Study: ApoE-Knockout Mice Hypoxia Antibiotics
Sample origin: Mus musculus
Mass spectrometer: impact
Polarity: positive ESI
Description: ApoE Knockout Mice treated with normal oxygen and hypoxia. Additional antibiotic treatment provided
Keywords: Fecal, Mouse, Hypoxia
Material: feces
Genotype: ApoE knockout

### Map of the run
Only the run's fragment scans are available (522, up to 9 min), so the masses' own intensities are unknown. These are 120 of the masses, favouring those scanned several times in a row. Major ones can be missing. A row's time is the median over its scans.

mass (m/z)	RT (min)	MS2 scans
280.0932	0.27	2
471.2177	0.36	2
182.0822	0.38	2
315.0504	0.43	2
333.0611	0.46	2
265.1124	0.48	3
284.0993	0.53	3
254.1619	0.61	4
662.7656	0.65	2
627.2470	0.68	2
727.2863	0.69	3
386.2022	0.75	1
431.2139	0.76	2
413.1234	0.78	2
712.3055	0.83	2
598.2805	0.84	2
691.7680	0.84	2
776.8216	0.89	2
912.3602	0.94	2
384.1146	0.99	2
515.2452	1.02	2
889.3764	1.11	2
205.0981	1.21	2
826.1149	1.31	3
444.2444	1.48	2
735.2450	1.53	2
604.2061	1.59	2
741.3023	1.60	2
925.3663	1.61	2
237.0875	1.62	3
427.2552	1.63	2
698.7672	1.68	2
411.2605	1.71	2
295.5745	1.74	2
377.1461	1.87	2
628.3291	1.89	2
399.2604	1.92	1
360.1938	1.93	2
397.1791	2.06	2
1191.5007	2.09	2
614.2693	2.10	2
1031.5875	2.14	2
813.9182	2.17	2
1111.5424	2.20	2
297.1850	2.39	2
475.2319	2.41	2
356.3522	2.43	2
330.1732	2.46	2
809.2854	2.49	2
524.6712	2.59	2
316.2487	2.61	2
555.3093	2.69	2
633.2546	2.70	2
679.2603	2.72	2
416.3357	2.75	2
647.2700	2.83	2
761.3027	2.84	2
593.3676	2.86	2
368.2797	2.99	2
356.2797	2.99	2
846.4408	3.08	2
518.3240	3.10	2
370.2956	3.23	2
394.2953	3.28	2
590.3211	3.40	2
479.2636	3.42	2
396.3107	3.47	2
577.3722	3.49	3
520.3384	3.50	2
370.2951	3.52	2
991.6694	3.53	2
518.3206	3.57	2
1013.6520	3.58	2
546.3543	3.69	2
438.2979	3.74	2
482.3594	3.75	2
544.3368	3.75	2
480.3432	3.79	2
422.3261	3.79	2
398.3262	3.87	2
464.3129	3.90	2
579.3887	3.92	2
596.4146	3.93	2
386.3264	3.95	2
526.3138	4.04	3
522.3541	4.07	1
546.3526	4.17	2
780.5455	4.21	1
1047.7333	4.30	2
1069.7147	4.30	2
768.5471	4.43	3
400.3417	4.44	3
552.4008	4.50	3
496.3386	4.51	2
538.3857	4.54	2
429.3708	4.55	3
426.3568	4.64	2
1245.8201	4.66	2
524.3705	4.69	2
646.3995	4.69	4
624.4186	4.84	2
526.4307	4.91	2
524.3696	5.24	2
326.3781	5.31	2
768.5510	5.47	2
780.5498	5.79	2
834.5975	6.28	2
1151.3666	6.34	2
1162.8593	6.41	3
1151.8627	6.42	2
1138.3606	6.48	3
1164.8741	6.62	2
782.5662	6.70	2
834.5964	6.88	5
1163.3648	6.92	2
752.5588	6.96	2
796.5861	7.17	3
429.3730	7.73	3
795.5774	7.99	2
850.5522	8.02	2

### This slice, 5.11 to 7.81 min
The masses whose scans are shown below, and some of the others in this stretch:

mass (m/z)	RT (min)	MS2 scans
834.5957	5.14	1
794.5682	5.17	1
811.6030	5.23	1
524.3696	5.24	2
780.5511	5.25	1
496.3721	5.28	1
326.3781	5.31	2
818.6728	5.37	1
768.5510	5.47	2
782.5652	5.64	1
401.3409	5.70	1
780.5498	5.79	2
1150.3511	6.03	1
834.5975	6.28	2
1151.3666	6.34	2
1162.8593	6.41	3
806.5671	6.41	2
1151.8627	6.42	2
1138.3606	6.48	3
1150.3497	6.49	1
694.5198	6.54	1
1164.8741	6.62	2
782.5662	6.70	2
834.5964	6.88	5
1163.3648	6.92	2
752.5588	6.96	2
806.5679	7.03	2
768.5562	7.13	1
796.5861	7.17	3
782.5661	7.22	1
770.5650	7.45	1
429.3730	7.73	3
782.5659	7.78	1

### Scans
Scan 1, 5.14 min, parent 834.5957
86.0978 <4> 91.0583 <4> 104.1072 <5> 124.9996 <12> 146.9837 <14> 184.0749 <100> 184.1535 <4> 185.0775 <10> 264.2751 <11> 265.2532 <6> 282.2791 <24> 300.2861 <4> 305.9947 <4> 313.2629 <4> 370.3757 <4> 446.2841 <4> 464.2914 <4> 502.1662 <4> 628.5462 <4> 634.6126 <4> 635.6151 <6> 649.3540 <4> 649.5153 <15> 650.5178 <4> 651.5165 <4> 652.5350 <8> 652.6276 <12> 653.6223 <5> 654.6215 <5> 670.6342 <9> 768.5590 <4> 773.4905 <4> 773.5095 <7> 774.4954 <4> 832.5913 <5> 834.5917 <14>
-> C48H85NO8P+; most likely C48H84NO8P as [M+H]+. No structure assigned. Confidence 0.76. Class: Glycerophospholipids.
Annotated peaks: m/z 104.1072 C5H14NO+ | m/z 124.9996 C2H6O4P+ | m/z 146.9837 C4H4O4P+ | m/z 184.0749 C5H15NO4P+ | m/z 265.2532 C18H33O+ | m/z 282.2791 C18H36NO+ | m/z 634.6126 C41H80NO3+ | m/z 635.6151 C45H79O+ | m/z 649.5153 C36H74O7P+ | m/z 653.6223 C45H81O2+ | m/z 654.6215 C44H80NO2+

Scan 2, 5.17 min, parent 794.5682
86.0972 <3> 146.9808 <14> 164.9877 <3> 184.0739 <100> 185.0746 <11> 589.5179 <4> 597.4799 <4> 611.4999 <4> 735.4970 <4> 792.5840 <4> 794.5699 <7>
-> C45H81NO8P+; most likely C45H80NO8P as [M+H]+. No structure assigned. Confidence 0.98. Class: Glycerophospholipids.
Annotated peaks: m/z 184.0739 C5H15NO4P+ | m/z 794.5699 precursor

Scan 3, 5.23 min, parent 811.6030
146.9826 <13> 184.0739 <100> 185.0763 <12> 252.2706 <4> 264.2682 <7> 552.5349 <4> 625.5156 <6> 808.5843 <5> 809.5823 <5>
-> Likely the lipid PC 38:4 (C46H84NO8P, [M+H]+). The selected precursor is its M+1 isotope peak. Confidence 0.75.

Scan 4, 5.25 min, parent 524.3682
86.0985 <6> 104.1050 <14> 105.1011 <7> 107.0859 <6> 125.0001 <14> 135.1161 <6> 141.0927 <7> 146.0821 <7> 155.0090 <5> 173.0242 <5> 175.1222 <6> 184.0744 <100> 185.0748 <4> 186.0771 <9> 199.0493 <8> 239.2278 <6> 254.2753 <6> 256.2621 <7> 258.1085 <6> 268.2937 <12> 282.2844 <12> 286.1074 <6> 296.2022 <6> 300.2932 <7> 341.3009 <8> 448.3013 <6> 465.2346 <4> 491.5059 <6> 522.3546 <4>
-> Tentative composition C26H55NO7P+. Confidence 0.84. Class: Glycerophospholipids.
Annotated peaks: m/z 107.0859 C8H11+ | m/z 125.0001 C2H6O4P+ | m/z 146.0821 C6H12NO3+ | m/z 184.0744 C5H15NO4P+

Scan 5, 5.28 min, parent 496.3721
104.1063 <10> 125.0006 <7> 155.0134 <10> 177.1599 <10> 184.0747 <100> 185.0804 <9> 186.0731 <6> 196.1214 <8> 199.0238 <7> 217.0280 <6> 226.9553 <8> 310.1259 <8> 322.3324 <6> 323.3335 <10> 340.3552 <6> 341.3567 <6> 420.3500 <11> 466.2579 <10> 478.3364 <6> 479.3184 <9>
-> C25H55NO6P+; most likely C25H54NO6P as [M+H]+. No structure assigned. A better scan would help confirm this. Confidence 0.77.
Annotated peaks: m/z 104.1063 C5H14NO+ | m/z 125.0006 C2H6O4P+ | m/z 184.0747 C5H15NO4P+ | m/z 323.3335 C22H43O+
Candidates for C25H54NO6P [M+H]+, with the chance of each: 1-O-Hexadecyl-2-O-methyl-rac-glycero-3-phosphocholine, CCCCCCCCCCCCCCCCOCC(COP(=O)([O-])OCC[N+](C)(C)C)OC (0.18) | 1-O-hexadecyl-2-C-methyl-3-phosphatidylcholine, CCCCCCCCCCCCCCCCOCC(C)(O)COP(=O)([O-])OCC[N+](C)(C)C (0.08) | other (0.74)

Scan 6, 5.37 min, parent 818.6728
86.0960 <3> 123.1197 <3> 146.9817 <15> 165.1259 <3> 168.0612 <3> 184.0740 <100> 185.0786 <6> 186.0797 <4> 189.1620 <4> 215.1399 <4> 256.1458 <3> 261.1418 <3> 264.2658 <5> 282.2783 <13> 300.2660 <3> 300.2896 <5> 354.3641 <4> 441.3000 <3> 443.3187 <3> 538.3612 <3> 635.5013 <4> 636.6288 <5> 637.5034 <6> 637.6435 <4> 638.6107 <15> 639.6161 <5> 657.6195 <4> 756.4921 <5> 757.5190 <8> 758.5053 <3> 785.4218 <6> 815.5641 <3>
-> Tentative composition C45H93N3O7P+. Confidence 0.59.
Annotated peaks: m/z 184.0740 C5H15NO4P+ | m/z 282.2783 C18H36NO+ | m/z 300.2896 C18H38NO2+ | m/z 635.5013 C35H72O7P+ | m/z 636.6288 C41H82NO3+

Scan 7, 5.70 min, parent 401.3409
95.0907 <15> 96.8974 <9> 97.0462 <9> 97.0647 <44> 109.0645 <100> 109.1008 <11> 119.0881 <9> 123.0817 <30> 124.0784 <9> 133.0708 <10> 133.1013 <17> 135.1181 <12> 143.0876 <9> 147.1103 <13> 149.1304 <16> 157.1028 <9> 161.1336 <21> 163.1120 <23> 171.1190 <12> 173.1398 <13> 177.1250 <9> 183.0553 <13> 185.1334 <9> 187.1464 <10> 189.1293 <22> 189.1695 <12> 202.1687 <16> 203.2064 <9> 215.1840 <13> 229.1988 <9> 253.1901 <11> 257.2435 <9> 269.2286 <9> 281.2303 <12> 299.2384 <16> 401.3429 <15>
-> Composition C27H45O2+; not identified further. Confidence 0.99. Class: Steroids and steroid derivatives.
Annotated peaks: m/z 97.0647 C6H9O+ | m/z 109.0645 C7H9O+ | m/z 109.1008 C8H13+ | m/z 123.0817 C8H11O+ | m/z 133.1013 C10H13+ | m/z 135.1181 C10H15+ | m/z 161.1336 C12H17+ | m/z 163.1120 C11H15O+ | m/z 185.1334 C14H17+ | m/z 269.2286 C20H29+ | m/z 299.2384 C21H31O+ | m/z 401.3429 precursor
Candidates for C27H44O2 [M+H]+, with the chance of each: 7-alpha-hydroxy-4-cholesten-3-one, CC(C)CCCC(C)C1CCC2C3C(O)CC4=CC(=O)CCC4(C)C3CCC12C (0.07) | CC(C)CC(O)CC(C)C1CCC2C3CCC4=CC(=O)CCC4(C)C3CCC12C (0.05) | CCC(CCC(C)(C)O)C1CCC2C3CCC4=CC(=O)CCC4(C)C3CCC12C (0.04) | 3-oxocholest-4-en-26-ol, CC(CO)CCCC(C)C1CCC2C3CCC4=CC(=O)CCC4(C)C3CCC12C (0.04) | other (0.80)

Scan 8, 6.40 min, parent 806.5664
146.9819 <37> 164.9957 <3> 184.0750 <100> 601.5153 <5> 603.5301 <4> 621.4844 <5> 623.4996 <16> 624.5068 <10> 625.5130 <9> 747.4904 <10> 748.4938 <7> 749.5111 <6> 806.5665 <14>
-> C46H81NO8P+; most likely C46H80NO8P as [M+H]+. No structure assigned. Confidence 0.93. Class: Glycerophospholipids.
Annotated peaks: m/z 184.0750 C5H15NO4P+ | m/z 621.4844 C34H70O7P+ | m/z 748.4938 C42H71NO8P+ | m/z 749.5111 C43H74O8P+ | m/z 806.5665 precursor

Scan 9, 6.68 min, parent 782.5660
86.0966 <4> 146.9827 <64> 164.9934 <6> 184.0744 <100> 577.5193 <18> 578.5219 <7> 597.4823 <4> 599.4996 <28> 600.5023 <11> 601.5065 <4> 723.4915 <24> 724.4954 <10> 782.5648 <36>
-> Composition C42H82NNaO8P+; not identified further. Confidence 1.00. Class: Glycerophospholipids.
Annotated peaks: m/z 146.9827 C2H5NaO4P+ | m/z 164.9934 C2H7NaO5P+ | m/z 723.4915 C39H73NaO8P+ | m/z 782.5648 precursor

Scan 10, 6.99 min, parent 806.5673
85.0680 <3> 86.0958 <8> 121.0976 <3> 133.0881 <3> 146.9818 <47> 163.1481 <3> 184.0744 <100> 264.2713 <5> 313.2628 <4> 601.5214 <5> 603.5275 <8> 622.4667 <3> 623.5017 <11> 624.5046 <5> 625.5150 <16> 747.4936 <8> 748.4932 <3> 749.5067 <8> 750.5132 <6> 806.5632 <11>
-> C46H81NO8P+; most likely C46H80NO8P as [M+H]+. No structure assigned. Confidence 0.90. Class: Glycerophospholipids.
Annotated peaks: m/z 86.0958 C5H12N+ | m/z 184.0744 C5H15NO4P+ | m/z 601.5214 C39H69O4+ | m/z 747.4936 C43H72O8P+ | m/z 750.5132 C42H73NO8P+ | m/z 806.5632 precursor

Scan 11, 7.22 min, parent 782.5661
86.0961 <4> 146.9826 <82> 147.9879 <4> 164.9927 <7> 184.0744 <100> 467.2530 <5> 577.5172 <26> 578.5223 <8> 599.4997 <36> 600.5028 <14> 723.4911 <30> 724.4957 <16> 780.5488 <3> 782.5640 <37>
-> Composition C42H82NNaO8P+; not identified further. Confidence 1.00. Class: Glycerophospholipids.
Annotated peaks: m/z 146.9826 C2H5NaO4P+ | m/z 164.9927 C2H7NaO5P+ | m/z 467.2530 C23H41NaO6P+ | m/z 723.4911 C39H73NaO8P+ | m/z 782.5640 precursor

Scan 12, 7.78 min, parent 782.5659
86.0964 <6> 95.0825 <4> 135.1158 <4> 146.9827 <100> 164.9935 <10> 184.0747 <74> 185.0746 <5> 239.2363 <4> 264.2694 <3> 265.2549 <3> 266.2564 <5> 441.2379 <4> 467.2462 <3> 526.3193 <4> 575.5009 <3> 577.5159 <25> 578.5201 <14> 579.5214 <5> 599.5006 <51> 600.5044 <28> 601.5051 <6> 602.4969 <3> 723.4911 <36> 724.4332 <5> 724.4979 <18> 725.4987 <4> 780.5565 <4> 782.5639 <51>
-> C42H82NNaO8P+; most likely C42H82NO8P as [M+Na]+. No structure assigned. Confidence 0.95. Class: Glycerophospholipids.
Annotated peaks: m/z 86.0964 C5H12N+ | m/z 146.9827 C2H5NaO4P+ | m/z 164.9935 C2H7NaO5P+ | m/z 239.2363 C16H31O+ | m/z 723.4911 C39H73NaO8P+

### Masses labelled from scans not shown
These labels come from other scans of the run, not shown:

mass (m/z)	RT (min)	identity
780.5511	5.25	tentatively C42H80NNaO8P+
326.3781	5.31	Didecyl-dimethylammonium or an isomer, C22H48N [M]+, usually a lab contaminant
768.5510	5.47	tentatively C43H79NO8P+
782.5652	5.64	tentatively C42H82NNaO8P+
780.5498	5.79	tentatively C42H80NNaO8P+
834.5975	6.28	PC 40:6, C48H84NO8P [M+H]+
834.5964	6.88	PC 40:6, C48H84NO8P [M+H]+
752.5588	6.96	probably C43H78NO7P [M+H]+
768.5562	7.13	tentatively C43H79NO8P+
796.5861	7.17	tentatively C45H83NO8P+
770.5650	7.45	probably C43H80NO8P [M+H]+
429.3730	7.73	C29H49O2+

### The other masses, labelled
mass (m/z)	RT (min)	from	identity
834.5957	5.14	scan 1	probably C48H84NO8P [M+H]+
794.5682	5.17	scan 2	probably C45H80NO8P [M+H]+
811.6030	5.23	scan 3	perhaps an isotope peak of C46H85NO8P+
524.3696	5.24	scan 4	tentatively C26H55NO7P+
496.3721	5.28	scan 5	probably C25H54NO6P [M+H]+
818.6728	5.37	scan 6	tentatively C45H93N3O7P+
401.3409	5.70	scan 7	C27H45O2+
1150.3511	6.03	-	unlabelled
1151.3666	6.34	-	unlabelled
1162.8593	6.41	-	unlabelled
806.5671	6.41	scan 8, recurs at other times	probably C46H80NO8P [M+H]+ (perhaps background, or a peak's tail)
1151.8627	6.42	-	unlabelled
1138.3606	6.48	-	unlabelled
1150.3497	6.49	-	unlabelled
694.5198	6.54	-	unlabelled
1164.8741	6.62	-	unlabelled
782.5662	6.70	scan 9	C42H82NNaO8P+
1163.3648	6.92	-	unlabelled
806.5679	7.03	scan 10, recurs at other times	probably C46H80NO8P [M+H]+ (perhaps background, or a peak's tail)
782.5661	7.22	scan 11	C42H82NNaO8P+
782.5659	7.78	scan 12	probably C42H82NO8P [M+Na]+